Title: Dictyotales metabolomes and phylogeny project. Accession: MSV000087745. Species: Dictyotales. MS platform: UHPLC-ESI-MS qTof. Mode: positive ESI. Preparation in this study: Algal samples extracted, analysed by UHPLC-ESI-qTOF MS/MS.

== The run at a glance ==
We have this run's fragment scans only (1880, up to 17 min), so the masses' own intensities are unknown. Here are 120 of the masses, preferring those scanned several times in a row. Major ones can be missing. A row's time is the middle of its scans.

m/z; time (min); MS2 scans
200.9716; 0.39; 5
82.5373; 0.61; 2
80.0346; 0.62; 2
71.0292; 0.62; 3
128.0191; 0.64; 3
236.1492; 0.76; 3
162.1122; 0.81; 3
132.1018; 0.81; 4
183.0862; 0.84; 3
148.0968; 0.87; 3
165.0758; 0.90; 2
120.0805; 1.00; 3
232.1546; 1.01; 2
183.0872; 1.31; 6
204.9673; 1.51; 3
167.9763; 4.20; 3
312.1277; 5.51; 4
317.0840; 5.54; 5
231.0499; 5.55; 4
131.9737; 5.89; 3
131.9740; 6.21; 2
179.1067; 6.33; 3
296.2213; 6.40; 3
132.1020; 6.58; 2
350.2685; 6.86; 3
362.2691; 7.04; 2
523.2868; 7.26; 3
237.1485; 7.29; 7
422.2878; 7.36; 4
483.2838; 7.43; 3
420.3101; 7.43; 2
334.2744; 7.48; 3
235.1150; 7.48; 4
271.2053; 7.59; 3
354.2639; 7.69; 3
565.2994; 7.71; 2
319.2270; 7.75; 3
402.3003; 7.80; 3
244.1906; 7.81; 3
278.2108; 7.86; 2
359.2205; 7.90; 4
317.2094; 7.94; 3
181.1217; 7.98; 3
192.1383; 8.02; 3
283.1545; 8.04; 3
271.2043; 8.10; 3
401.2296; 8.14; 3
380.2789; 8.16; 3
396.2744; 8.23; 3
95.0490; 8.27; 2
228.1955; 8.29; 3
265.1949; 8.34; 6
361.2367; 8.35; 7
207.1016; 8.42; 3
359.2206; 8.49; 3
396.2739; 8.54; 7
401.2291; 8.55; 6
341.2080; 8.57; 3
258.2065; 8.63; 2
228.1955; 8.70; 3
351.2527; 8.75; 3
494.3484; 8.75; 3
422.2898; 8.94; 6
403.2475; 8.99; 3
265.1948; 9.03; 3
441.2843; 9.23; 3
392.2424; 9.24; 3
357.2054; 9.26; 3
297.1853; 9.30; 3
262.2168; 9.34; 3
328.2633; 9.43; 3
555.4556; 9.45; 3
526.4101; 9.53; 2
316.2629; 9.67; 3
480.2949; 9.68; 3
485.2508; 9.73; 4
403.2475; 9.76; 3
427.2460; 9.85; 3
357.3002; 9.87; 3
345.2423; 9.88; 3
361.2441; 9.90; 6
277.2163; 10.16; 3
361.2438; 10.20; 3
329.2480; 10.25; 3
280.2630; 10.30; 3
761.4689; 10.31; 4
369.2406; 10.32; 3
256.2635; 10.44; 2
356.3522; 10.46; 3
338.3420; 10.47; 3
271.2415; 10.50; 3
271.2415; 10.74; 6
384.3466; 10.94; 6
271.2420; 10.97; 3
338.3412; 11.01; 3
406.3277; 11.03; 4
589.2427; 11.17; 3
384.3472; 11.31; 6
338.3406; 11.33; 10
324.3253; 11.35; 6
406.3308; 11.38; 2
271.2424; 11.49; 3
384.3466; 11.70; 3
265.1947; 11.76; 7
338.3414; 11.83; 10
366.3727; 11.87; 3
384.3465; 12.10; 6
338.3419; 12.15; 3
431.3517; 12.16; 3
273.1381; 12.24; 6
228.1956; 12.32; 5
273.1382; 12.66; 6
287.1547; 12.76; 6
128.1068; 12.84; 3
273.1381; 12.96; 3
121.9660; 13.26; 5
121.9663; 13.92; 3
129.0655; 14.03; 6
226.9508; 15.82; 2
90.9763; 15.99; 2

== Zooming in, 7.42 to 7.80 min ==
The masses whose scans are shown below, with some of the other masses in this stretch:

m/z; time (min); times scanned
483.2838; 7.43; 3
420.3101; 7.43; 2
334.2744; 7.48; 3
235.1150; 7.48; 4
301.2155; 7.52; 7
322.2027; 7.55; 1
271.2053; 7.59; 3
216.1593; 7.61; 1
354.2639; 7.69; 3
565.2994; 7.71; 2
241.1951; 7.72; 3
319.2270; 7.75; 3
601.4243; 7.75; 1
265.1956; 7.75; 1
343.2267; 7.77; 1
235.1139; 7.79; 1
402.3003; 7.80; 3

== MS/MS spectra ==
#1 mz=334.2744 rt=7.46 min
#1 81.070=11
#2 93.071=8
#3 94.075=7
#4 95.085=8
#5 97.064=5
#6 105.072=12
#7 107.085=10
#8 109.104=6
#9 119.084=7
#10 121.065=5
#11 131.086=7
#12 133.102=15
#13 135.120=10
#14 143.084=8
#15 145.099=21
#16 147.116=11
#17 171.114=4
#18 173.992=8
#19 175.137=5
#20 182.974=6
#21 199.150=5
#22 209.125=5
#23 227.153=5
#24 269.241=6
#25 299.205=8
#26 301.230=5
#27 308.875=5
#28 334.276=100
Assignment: The ion is C21H36NO2+.

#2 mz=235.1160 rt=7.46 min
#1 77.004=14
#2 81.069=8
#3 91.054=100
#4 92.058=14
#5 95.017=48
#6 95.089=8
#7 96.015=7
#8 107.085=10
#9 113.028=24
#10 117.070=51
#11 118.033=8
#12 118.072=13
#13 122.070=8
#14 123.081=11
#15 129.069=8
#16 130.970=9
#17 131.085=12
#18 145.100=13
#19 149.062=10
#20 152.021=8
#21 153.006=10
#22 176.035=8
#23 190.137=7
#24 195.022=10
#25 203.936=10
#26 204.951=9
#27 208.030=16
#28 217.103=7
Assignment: Fragments with one fitting formula: 131.085 C10H11+, 123.081 C8H11O+, 117.070 C9H9+, 107.085 C8H11+, 91.054 C7H7+. No confident formula. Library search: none.

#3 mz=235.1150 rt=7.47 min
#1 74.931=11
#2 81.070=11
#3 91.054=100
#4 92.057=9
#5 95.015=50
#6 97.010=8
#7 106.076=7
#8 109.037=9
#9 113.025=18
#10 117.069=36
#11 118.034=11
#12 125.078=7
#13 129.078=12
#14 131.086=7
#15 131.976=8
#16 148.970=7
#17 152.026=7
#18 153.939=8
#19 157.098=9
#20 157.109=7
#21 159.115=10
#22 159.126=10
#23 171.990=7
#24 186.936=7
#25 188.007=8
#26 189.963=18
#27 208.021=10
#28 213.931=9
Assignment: Fragments with one fitting formula: 131.086 C10H11+, 91.054 C7H7+, 81.070 C6H9+. No confident formula. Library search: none.

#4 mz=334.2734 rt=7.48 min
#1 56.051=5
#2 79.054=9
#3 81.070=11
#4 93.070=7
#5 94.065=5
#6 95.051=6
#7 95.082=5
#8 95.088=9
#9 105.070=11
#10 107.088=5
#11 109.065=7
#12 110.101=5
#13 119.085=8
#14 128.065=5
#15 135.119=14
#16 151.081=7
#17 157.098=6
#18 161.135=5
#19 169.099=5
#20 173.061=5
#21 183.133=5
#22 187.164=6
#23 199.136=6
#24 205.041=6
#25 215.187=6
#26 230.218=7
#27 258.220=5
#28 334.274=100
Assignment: The ion is C21H36NO2+.

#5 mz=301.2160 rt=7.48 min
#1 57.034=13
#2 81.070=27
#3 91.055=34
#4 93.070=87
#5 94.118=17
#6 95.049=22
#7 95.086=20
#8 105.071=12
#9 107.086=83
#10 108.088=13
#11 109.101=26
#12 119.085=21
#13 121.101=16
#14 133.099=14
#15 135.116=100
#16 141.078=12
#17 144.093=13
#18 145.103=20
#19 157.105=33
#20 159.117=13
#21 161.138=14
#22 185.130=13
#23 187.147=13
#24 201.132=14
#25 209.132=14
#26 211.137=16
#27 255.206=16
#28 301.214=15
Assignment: The ion is C20H29O2+. (p = 1.00).
Peak assignments:
- 301.214 C20H29O2+ precursor
- 187.147 C14H19+ (C6H10O2 lost)
- 159.117 C12H15+ (C8H14O2 lost)
- 144.093 C11H12+•
- 135.116 C10H15+ (C10H14O2 lost)
- 121.101 C9H13+ (C11H16O2 lost)
- 119.085 C9H11+ (C11H18O2 lost)
- 109.101 C8H13+ (C12H16O2 lost)
- 107.086 C8H11+ (C12H18O2 lost)
- 95.086 C7H11+
- 95.049 C6H7O+
- 93.070 C7H9+
- 91.055 C7H7+
- 81.070 C6H9+
- 57.034 C3H5O+

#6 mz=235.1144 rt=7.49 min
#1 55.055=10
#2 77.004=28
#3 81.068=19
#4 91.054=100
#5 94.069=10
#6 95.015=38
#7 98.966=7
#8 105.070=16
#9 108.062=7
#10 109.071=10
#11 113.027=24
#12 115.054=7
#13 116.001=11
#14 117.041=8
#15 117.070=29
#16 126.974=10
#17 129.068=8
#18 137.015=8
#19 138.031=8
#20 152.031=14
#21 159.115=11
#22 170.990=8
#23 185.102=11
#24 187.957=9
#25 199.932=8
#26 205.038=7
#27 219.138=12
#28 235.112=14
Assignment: Fragments with one fitting formula: 117.070 C9H9+, 105.070 C8H9+, 91.054 C7H7+, 55.055 C4H7+. No confident formula. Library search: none.

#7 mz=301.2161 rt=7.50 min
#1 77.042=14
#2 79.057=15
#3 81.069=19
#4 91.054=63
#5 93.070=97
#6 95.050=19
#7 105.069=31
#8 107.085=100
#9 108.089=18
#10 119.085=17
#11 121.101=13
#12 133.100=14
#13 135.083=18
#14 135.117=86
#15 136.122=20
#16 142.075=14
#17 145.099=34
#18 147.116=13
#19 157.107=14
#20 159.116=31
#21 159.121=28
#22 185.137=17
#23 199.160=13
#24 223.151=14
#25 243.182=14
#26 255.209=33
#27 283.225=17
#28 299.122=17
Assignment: The ion is C20H29O2+. (p = 1.00).
Peak assignments:
- 255.209 C19H27+ (CH2O2 lost)
- 159.116 C12H15+ (C8H14O2 lost)
- 147.116 C11H15+ (C9H14O2 lost)
- 135.117 C10H15+ (C10H14O2 lost)
- 133.100 C10H13+ (C10H16O2 lost)
- 121.101 C9H13+ (C11H16O2 lost)
- 119.085 C9H11+ (C11H18O2 lost)
- 107.085 C8H11+ (C12H18O2 lost)
- 105.069 C8H9+ (C12H20O2 lost)
- 95.050 C6H7O+
- 93.070 C7H9+
- 91.054 C7H7+
- 81.069 C6H9+
Candidates for C20H28O2 [M+H]+, with the chance of each:
- Norgesterone, C=CC1(O)CCC2C3CCC4=C(CCC(=O)C4)C3CCC21C: 0.07
- something else: 0.93

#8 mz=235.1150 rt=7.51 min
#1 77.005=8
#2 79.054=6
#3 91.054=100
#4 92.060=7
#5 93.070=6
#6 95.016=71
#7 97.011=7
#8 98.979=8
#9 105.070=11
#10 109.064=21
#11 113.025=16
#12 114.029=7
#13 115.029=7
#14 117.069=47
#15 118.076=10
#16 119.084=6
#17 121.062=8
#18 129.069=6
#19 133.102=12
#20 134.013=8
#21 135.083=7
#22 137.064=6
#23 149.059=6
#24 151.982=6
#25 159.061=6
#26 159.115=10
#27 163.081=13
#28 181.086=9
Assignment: Fragments with one fitting formula: 133.102 C10H13+, 129.069 C10H9+, 105.070 C8H9+, 93.070 C7H9+, 79.054 C6H7+. No confident formula. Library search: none.

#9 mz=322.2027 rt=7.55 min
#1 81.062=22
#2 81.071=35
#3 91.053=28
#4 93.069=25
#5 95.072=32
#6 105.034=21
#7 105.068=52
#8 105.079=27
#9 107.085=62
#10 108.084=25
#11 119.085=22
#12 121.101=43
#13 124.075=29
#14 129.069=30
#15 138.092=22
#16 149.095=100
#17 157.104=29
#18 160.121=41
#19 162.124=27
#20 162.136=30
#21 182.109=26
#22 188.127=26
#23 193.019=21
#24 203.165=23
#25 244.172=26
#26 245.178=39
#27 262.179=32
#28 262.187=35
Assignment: The ion is C18H28NO4+. This scan alone may not settle the call. (p = 0.90).
Peak assignments:
- 262.179 C16H24NO2+ (C2H4O2 lost)
- 245.178 C16H23NO+•
- 203.165 C11H23O3+ (C7H5NO lost)
- 188.127 C9H18NO3+ (C9H10O lost)
- 149.095 C10H13O+ (C8H15NO3 lost)
- 129.069 C10H9+ (C8H19NO4 lost)
- 121.101 C9H13+
- 119.085 C9H11+
- 107.085 C8H11+
- 105.034 C7H5O+
- 93.069 C7H9+
- 91.053 C7H7+
- 81.071 C6H9+

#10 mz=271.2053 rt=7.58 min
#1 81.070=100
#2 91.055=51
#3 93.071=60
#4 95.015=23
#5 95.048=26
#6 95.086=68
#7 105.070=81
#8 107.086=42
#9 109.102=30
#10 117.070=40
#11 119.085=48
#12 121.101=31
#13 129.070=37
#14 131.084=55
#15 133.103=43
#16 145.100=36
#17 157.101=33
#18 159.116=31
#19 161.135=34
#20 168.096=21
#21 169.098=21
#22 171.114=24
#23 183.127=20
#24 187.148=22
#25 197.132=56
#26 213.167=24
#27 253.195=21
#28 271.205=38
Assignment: The ion is C19H27O+. (p = 1.00).
Peak assignments:
- 271.205 C19H27O+ precursor
- 253.195 C19H25+ (H2O lost)
- 197.132 C15H17+ (C4H10O lost)
- 187.148 C14H19+ (C5H8O lost)
- 159.116 C12H15+ (C7H12O lost)
- 157.101 C12H13+ (C7H14O lost)
- 131.084 C10H11+ (C9H16O lost)
- 129.070 C10H9+ (C9H18O lost)
- 121.101 C9H13+ (C10H14O lost)
- 119.085 C9H11+ (C10H16O lost)
- 117.070 C9H9+ (C10H18O lost)
- 107.086 C8H11+ (C11H16O lost)
- 105.070 C8H9+ (C11H18O lost)
- 95.086 C7H11+ (C12H16O lost)
- 95.048 C6H7O+ (C13H20 lost)
- 93.071 C7H9+ (C12H18O lost)
- 91.055 C7H7+ (C12H20O lost)
- 81.070 C6H9+ (C13H18O lost)

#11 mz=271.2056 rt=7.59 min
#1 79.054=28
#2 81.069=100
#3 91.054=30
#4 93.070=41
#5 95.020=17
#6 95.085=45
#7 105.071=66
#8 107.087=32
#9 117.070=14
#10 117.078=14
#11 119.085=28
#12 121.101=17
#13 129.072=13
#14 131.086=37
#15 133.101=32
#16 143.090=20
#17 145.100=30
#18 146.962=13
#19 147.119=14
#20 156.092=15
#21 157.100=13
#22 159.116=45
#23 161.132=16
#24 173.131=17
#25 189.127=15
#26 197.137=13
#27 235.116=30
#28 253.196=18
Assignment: The ion is C19H27O+. (p = 1.00).
Peak assignments:
- 253.196 C19H25+ (H2O lost)
- 189.127 C13H17O+ (C6H10 lost)
- 173.131 C13H17+ (C6H10O lost)
- 161.132 C12H17+ (C7H10O lost)
- 159.116 C12H15+ (C7H12O lost)
- 145.100 C11H13+ (C8H14O lost)
- 133.101 C10H13+ (C9H14O lost)
- 131.086 C10H11+ (C9H16O lost)
- 121.101 C9H13+ (C10H14O lost)
- 119.085 C9H11+ (C10H16O lost)
- 117.070 C9H9+ (C10H18O lost)
- 105.071 C8H9+ (C11H18O lost)
- 95.085 C7H11+ (C12H16O lost)
- 93.070 C7H9+ (C12H18O lost)
- 91.054 C7H7+ (C12H20O lost)
- 81.069 C6H9+ (C13H18O lost)
- 79.054 C6H7+ (C13H20O lost)

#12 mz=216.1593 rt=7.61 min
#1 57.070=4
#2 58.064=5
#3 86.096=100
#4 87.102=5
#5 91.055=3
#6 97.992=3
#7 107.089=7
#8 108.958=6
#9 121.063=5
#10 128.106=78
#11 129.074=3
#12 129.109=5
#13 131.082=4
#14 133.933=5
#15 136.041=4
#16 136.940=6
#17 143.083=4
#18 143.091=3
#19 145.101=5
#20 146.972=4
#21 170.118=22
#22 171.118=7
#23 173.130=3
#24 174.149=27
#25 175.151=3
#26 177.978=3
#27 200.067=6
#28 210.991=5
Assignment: [M+H]+ of C11H21NO3, probably Ethyl 3-(N-butylacetamido)propionate, CCCCN(CCC(=O)OCC)C(C)=O. (p = 0.88). Likely class: Carboxylic acids and derivatives.
Peak assignments:
- 174.149 C9H20NO2+ (C2H2O lost)
- 170.118 C9H16NO2+ (C2H6O lost)
- 145.101 C11H13+
- 128.106 C7H14NO+ (*CN(CCCC)C(C)=O)
- 86.096 C5H12N+ (C6H10O3 lost)
Candidates for C11H21NO3 [M+H]+, with the chance of each:
- Ethyl 3-(N-butylacetamido)propionate, CCCCN(CCC(=O)OCC)C(C)=O: 0.88
- something else: 0.12

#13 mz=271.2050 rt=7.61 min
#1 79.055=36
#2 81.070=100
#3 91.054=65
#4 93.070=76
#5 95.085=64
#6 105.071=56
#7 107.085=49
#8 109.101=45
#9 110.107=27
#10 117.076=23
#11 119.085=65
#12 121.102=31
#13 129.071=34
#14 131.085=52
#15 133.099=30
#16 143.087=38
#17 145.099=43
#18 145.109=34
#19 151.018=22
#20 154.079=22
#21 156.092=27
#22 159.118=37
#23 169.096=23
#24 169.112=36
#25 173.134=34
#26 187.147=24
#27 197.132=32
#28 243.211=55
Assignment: The ion is C19H27O+. (p = 1.00).
Peak assignments:
- 243.211 C18H27+ (CO lost)
- 197.132 C15H17+ (C4H10O lost)
- 187.147 C14H19+ (C5H8O lost)
- 173.134 C13H17+ (C6H10O lost)
- 154.079 C12H10+•
- 131.085 C10H11+ (C9H16O lost)
- 121.102 C9H13+ (C10H14O lost)
- 119.085 C9H11+ (C10H16O lost)
- 109.101 C8H13+ (C11H14O lost)
- 107.085 C8H11+ (C11H16O lost)
- 105.071 C8H9+ (C11H18O lost)
- 95.085 C7H11+ (C12H16O lost)
- 93.070 C7H9+ (C12H18O lost)
- 91.054 C7H7+ (C12H20O lost)
- 81.070 C6H9+ (C13H18O lost)
- 79.055 C6H7+ (C13H20O lost)

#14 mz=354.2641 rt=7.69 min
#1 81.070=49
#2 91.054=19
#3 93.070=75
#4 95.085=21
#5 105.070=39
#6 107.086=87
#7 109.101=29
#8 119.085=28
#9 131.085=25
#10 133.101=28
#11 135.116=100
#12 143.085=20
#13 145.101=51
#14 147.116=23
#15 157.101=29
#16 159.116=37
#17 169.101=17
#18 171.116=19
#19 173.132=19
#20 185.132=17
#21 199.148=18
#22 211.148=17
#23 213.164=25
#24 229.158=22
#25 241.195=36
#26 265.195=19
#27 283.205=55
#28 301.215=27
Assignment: Likely formula C20H32O4 ([M+NH4]+, ion C20H36NO4+). (p = 0.98).
Peak assignments:
- 301.215 C20H29O2+ (2 H2O + NH3 lost)
- 283.205 C20H27O+
- 265.195 C20H25+
- 241.195 C18H25+
- 185.132 C14H17+
- 173.132 C13H17+
- 171.116 C13H15+
- 169.101 C13H13+
- 159.116 C12H15+
- 157.101 C12H13+
- 147.116 C11H15+
- 145.101 C11H13+
- 143.085 C11H11+
- 135.116 C10H15+
- 133.101 C10H13+
- 131.085 C10H11+
- 119.085 C9H11+
- 109.101 C8H13+
- 107.086 C8H11+
- 105.070 C8H9+
- 95.085 C7H11+
- 93.070 C7H9+
- 91.054 C7H7+
- 81.070 C6H9+

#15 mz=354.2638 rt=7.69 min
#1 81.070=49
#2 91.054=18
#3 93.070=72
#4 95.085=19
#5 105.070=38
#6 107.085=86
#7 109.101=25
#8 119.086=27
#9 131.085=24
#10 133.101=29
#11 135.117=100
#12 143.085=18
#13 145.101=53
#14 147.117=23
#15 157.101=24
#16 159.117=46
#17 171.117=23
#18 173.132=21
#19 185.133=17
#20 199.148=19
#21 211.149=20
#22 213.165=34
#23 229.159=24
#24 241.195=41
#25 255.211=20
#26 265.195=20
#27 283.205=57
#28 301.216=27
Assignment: Likely formula C20H32O4 ([M+NH4]+, ion C20H36NO4+). (p = 0.98).
Peak assignments:
- 301.216 C20H29O2+ (2 H2O + NH3 lost)
- 283.205 C20H27O+
- 265.195 C20H25+
- 255.211 C19H27+
- 241.195 C18H25+
- 185.133 C14H17+
- 173.132 C13H17+
- 171.117 C13H15+
- 159.117 C12H15+
- 157.101 C12H13+
- 147.117 C11H15+
- 145.101 C11H13+
- 143.085 C11H11+
- 135.117 C10H15+
- 133.101 C10H13+
- 131.085 C10H11+
- 119.086 C9H11+
- 109.101 C8H13+
- 107.085 C8H11+
- 105.070 C8H9+
- 95.085 C7H11+
- 93.070 C7H9+
- 91.054 C7H7+
- 81.070 C6H9+

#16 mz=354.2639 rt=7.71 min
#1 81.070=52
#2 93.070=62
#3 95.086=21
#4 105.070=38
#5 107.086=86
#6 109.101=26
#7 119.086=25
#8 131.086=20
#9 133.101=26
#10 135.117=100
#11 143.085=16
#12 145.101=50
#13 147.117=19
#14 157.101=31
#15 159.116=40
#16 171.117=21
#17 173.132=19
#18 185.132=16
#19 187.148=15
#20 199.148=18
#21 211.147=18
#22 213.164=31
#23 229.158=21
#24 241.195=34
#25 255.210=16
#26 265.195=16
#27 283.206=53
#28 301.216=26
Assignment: Likely formula C20H32O4 ([M+NH4]+, ion C20H36NO4+). (p = 0.98).
Peak assignments:
- 301.216 C20H29O2+ (2 H2O + NH3 lost)
- 283.206 C20H27O+
- 265.195 C20H25+
- 255.210 C19H27+
- 241.195 C18H25+
- 187.148 C14H19+
- 185.132 C14H17+
- 173.132 C13H17+
- 171.117 C13H15+
- 159.116 C12H15+
- 157.101 C12H13+
- 147.117 C11H15+
- 145.101 C11H13+
- 143.085 C11H11+
- 135.117 C10H15+
- 133.101 C10H13+
- 131.086 C10H11+
- 119.086 C9H11+
- 109.101 C8H13+
- 107.086 C8H11+
- 105.070 C8H9+
- 95.086 C7H11+
- 93.070 C7H9+
- 81.070 C6H9+

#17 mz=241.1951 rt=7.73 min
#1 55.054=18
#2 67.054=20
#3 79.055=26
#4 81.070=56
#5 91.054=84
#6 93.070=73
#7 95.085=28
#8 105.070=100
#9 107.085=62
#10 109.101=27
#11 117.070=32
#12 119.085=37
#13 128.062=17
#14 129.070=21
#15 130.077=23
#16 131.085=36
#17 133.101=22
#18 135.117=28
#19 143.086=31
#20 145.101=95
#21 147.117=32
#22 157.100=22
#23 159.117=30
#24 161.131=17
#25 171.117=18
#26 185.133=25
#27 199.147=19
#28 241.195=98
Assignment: The ion is C18H25+. (p = 1.00).
Peak assignments:
- 241.195 C18H25+ precursor
- 199.147 C15H19+ (C3H6 lost)
- 185.133 C14H17+ (C4H8 lost)
- 171.117 C13H15+ (C5H10 lost)
- 161.131 C12H17+ (C6H8 lost)
- 159.117 C12H15+ (C6H10 lost)
- 157.100 C12H13+ (C6H12 lost)
- 147.117 C11H15+ (C7H10 lost)
- 145.101 C11H13+ (C7H12 lost)
- 143.086 C11H11+ (C7H14 lost)
- 135.117 C10H15+ (C8H10 lost)
- 133.101 C10H13+ (C8H12 lost)
- 131.085 C10H11+ (C8H14 lost)
- 130.077 C10H10+•
- 129.070 C10H9+ (C8H16 lost)
- 128.062 C10H8+•
- 119.085 C9H11+ (C9H14 lost)
- 117.070 C9H9+ (C9H16 lost)
- 109.101 C8H13+ (C10H12 lost)
- 107.085 C8H11+ (C10H14 lost)
- 105.070 C8H9+ (C10H16 lost)
- 95.085 C7H11+ (C11H14 lost)
- 93.070 C7H9+ (C11H16 lost)
- 91.054 C7H7+ (C11H18 lost)
- 81.070 C6H9+ (C12H16 lost)
- 79.055 C6H7+ (C12H18 lost)
- 67.054 C5H7+ (C13H18 lost)
- 55.054 C4H7+ (C14H18 lost)

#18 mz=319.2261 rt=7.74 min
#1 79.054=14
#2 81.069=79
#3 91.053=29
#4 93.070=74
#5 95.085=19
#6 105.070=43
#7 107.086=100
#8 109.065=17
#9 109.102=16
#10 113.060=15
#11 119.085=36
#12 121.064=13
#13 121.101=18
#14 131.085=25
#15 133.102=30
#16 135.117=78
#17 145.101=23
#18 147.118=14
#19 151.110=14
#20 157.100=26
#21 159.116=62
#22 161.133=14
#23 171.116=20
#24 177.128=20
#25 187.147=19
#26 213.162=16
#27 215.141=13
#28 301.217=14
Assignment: Comes out with scan 14, and together they fit one molecule, C20H32O4, as [M+NH4]+ there and [M+H-H2O]+ here. The ion is then C20H31O3+.
Peak assignments:
- 301.217 C20H29O2+ (H2O lost)
- 213.162 C16H21+ (C4H10O3 lost)
- 187.147 C14H19+ (C6H12O3 lost)
- 177.128 C12H17O+ (C8H14O2 lost)
- 171.116 C13H15+ (C7H16O3 lost)
- 161.133 C12H17+ (C8H14O3 lost)
- 159.116 C12H15+ (C8H16O3 lost)
- 157.100 C12H13+ (C8H18O3 lost)
- 145.101 C11H13+ (C9H18O3 lost)
- 135.117 C10H15+ (C10H16O3 lost)
- 133.102 C10H13+ (C10H18O3 lost)
- 131.085 C10H11+ (C10H20O3 lost)
- 121.101 C9H13+ (C11H18O3 lost)
- 121.064 C8H9O+ (C12H22O2 lost)
- 119.085 C9H11+
- 113.060 C6H9O2+
- 109.102 C8H13+
- 109.065 C7H9O+
- 107.086 C8H11+
- 105.070 C8H9+
- 95.085 C7H11+
- 93.070 C7H9+
- 91.053 C7H7+
- 81.069 C6H9+
- 79.054 C6H7+

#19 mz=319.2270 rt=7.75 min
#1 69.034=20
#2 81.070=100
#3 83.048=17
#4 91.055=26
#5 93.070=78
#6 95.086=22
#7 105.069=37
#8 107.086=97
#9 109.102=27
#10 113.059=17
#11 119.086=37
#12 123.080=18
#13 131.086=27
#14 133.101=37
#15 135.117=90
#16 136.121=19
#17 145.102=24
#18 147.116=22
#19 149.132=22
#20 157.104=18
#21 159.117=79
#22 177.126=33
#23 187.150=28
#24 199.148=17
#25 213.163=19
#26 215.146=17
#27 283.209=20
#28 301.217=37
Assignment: Elutes with scan 14, and together they fit one molecule, C20H32O4, as [M+NH4]+ there and [M+H-H2O]+ here. So this ion is probably C20H31O3+.
Peak assignments:
- 301.217 C20H29O2+ (H2O lost)
- 213.163 C16H21+ (C4H10O3 lost)
- 199.148 C15H19+ (C5H12O3 lost)
- 177.126 C12H17O+ (C8H14O2 lost)
- 159.117 C12H15+ (C8H16O3 lost)
- 149.132 C11H17+ (C9H14O3 lost)
- 147.116 C11H15+ (C9H16O3 lost)
- 145.102 C11H13+ (C9H18O3 lost)
- 135.117 C10H15+ (C10H16O3 lost)
- 133.101 C10H13+ (C10H18O3 lost)
- 131.086 C10H11+ (C10H20O3 lost)
- 123.080 C8H11O+ (C12H20O2 lost)
- 119.086 C9H11+
- 113.059 C6H9O2+
- 109.102 C8H13+
- 107.086 C8H11+
- 105.069 C8H9+
- 95.086 C7H11+
- 93.070 C7H9+
- 91.055 C7H7+
- 83.048 C5H7O+
- 81.070 C6H9+
- 69.034 C4H5O+

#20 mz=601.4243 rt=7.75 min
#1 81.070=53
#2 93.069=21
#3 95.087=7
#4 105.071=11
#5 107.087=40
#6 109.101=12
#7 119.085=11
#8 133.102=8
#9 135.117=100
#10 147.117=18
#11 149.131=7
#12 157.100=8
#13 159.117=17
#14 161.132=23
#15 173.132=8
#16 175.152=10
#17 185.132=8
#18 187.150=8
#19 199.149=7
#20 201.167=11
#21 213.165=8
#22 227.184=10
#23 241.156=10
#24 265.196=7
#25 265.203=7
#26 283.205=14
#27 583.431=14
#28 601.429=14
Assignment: Tentative composition C40H57O4+. (p = 0.77).
Peak assignments:
- 601.429 C40H57O4+ precursor
- 283.205 C20H27O+
- 265.196 C20H25+
- 213.165 C16H21+
- 199.149 C15H19+
- 185.132 C14H17+
- 173.132 C13H17+
- 161.132 C12H17+
- 159.117 C12H15+
- 157.100 C12H13+
- 147.117 C11H15+
- 135.117 C10H15+
- 133.102 C10H13+
- 119.085 C9H11+
- 109.101 C8H13+
- 95.087 C7H11+
- 93.069 C7H9+
- 81.070 C6H9+

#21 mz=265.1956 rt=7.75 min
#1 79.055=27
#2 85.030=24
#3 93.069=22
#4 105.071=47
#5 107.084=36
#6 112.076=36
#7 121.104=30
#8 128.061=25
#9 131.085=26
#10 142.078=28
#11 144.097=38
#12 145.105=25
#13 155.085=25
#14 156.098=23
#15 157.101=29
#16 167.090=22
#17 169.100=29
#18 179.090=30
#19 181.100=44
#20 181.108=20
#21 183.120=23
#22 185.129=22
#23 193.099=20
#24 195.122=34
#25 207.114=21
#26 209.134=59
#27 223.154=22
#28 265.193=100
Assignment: Mass differences fit C4H8 to 209.134. Fragments with one fitting formula: 157.101 C12H13+, 155.085 C12H11+, 105.071 C8H9+, 79.055 C6H7+. No confident formula. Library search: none.

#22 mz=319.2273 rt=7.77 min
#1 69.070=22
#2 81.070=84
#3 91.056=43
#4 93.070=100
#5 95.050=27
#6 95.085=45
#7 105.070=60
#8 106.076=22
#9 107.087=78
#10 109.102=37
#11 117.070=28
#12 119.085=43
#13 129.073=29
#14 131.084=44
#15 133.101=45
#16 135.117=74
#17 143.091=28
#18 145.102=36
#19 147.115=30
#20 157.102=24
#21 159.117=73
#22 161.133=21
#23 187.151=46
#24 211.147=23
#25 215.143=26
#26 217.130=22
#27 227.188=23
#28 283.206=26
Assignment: Elutes with scan 14, and the two masses fit one molecule, C20H32O4, as [M+NH4]+ there and [M+H-H2O]+ here. The ion is then C20H31O3+.
Peak assignments:
- 283.206 C20H27O+ (2 H2O lost)
- 215.143 C15H19O+ (C5H12O2 lost)
- 161.133 C12H17+ (C8H14O3 lost)
- 159.117 C12H15+ (C8H16O3 lost)
- 145.102 C11H13+ (C9H18O3 lost)
- 135.117 C10H15+ (C10H16O3 lost)
- 133.101 C10H13+ (C10H18O3 lost)
- 119.085 C9H11+
- 117.070 C9H9+
- 109.102 C8H13+
- 105.070 C8H9+
- 95.085 C7H11+
- 95.050 C6H7O+
- 93.070 C7H9+
- 81.070 C6H9+
- 69.070 C5H9+

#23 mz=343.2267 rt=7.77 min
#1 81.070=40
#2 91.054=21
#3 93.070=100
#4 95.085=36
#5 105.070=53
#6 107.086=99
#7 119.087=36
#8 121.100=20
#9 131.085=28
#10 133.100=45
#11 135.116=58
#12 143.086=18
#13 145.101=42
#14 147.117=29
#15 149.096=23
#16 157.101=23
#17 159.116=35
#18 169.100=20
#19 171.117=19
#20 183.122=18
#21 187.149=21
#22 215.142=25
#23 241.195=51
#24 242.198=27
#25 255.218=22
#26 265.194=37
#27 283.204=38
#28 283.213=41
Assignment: The ion is C22H31O3+. (p = 1.00).
Peak assignments:
- 283.204 C20H27O+ (C2H4O2 lost)
- 265.194 C20H25+ (C2H6O3 lost)
- 241.195 C18H25+ (C4H6O3 lost)
- 215.142 C15H19O+ (C7H12O2 lost)
- 187.149 C14H19+ (C8H12O3 lost)
- 171.117 C13H15+ (C9H16O3 lost)
- 169.100 C13H13+ (C9H18O3 lost)
- 159.116 C12H15+ (C10H16O3 lost)
- 157.101 C12H13+ (C10H18O3 lost)
- 149.096 C10H13O+ (C12H18O2 lost)
- 147.117 C11H15+ (C11H16O3 lost)
- 145.101 C11H13+ (C11H18O3 lost)
- 143.086 C11H11+
- 135.116 C10H15+
- 133.100 C10H13+
- 131.085 C10H11+
- 107.086 C8H11+
- 105.070 C8H9+
- 95.085 C7H11+
- 93.070 C7H9+
- 91.054 C7H7+
- 81.070 C6H9+

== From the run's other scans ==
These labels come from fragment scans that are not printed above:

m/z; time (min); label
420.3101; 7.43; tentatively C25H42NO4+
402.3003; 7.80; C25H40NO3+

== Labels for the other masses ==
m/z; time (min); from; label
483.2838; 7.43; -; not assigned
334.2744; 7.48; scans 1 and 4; probably C21H36NO2+
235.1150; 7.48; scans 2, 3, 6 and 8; not assigned
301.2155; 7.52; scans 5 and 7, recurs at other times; C20H29O2+ (perhaps background, or a peak's tail)
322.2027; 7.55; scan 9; probably C18H28NO4+
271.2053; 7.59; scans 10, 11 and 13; C19H27O+
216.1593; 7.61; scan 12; likely Ethyl 3-(N-butylacetamido)propionate, C11H21NO3 [M+H]+
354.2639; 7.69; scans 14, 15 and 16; probably C20H32O4 [M+NH4]+
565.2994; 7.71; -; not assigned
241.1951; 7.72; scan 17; C18H25+
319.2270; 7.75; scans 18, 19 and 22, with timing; probably [M+H-H2O]+ of the molecule that gives 354.2639 (C20H32O4)
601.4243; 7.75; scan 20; tentatively C40H57O4+
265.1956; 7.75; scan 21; not assigned
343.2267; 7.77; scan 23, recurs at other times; C22H31O3+ (perhaps background, or a peak's tail)
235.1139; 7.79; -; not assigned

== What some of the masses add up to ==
- At 7.69 min, 2 masses probably come from one molecule, C20H32O4: 354.2639 [M+NH4]+ and 319.2270 [M+H-H2O]+.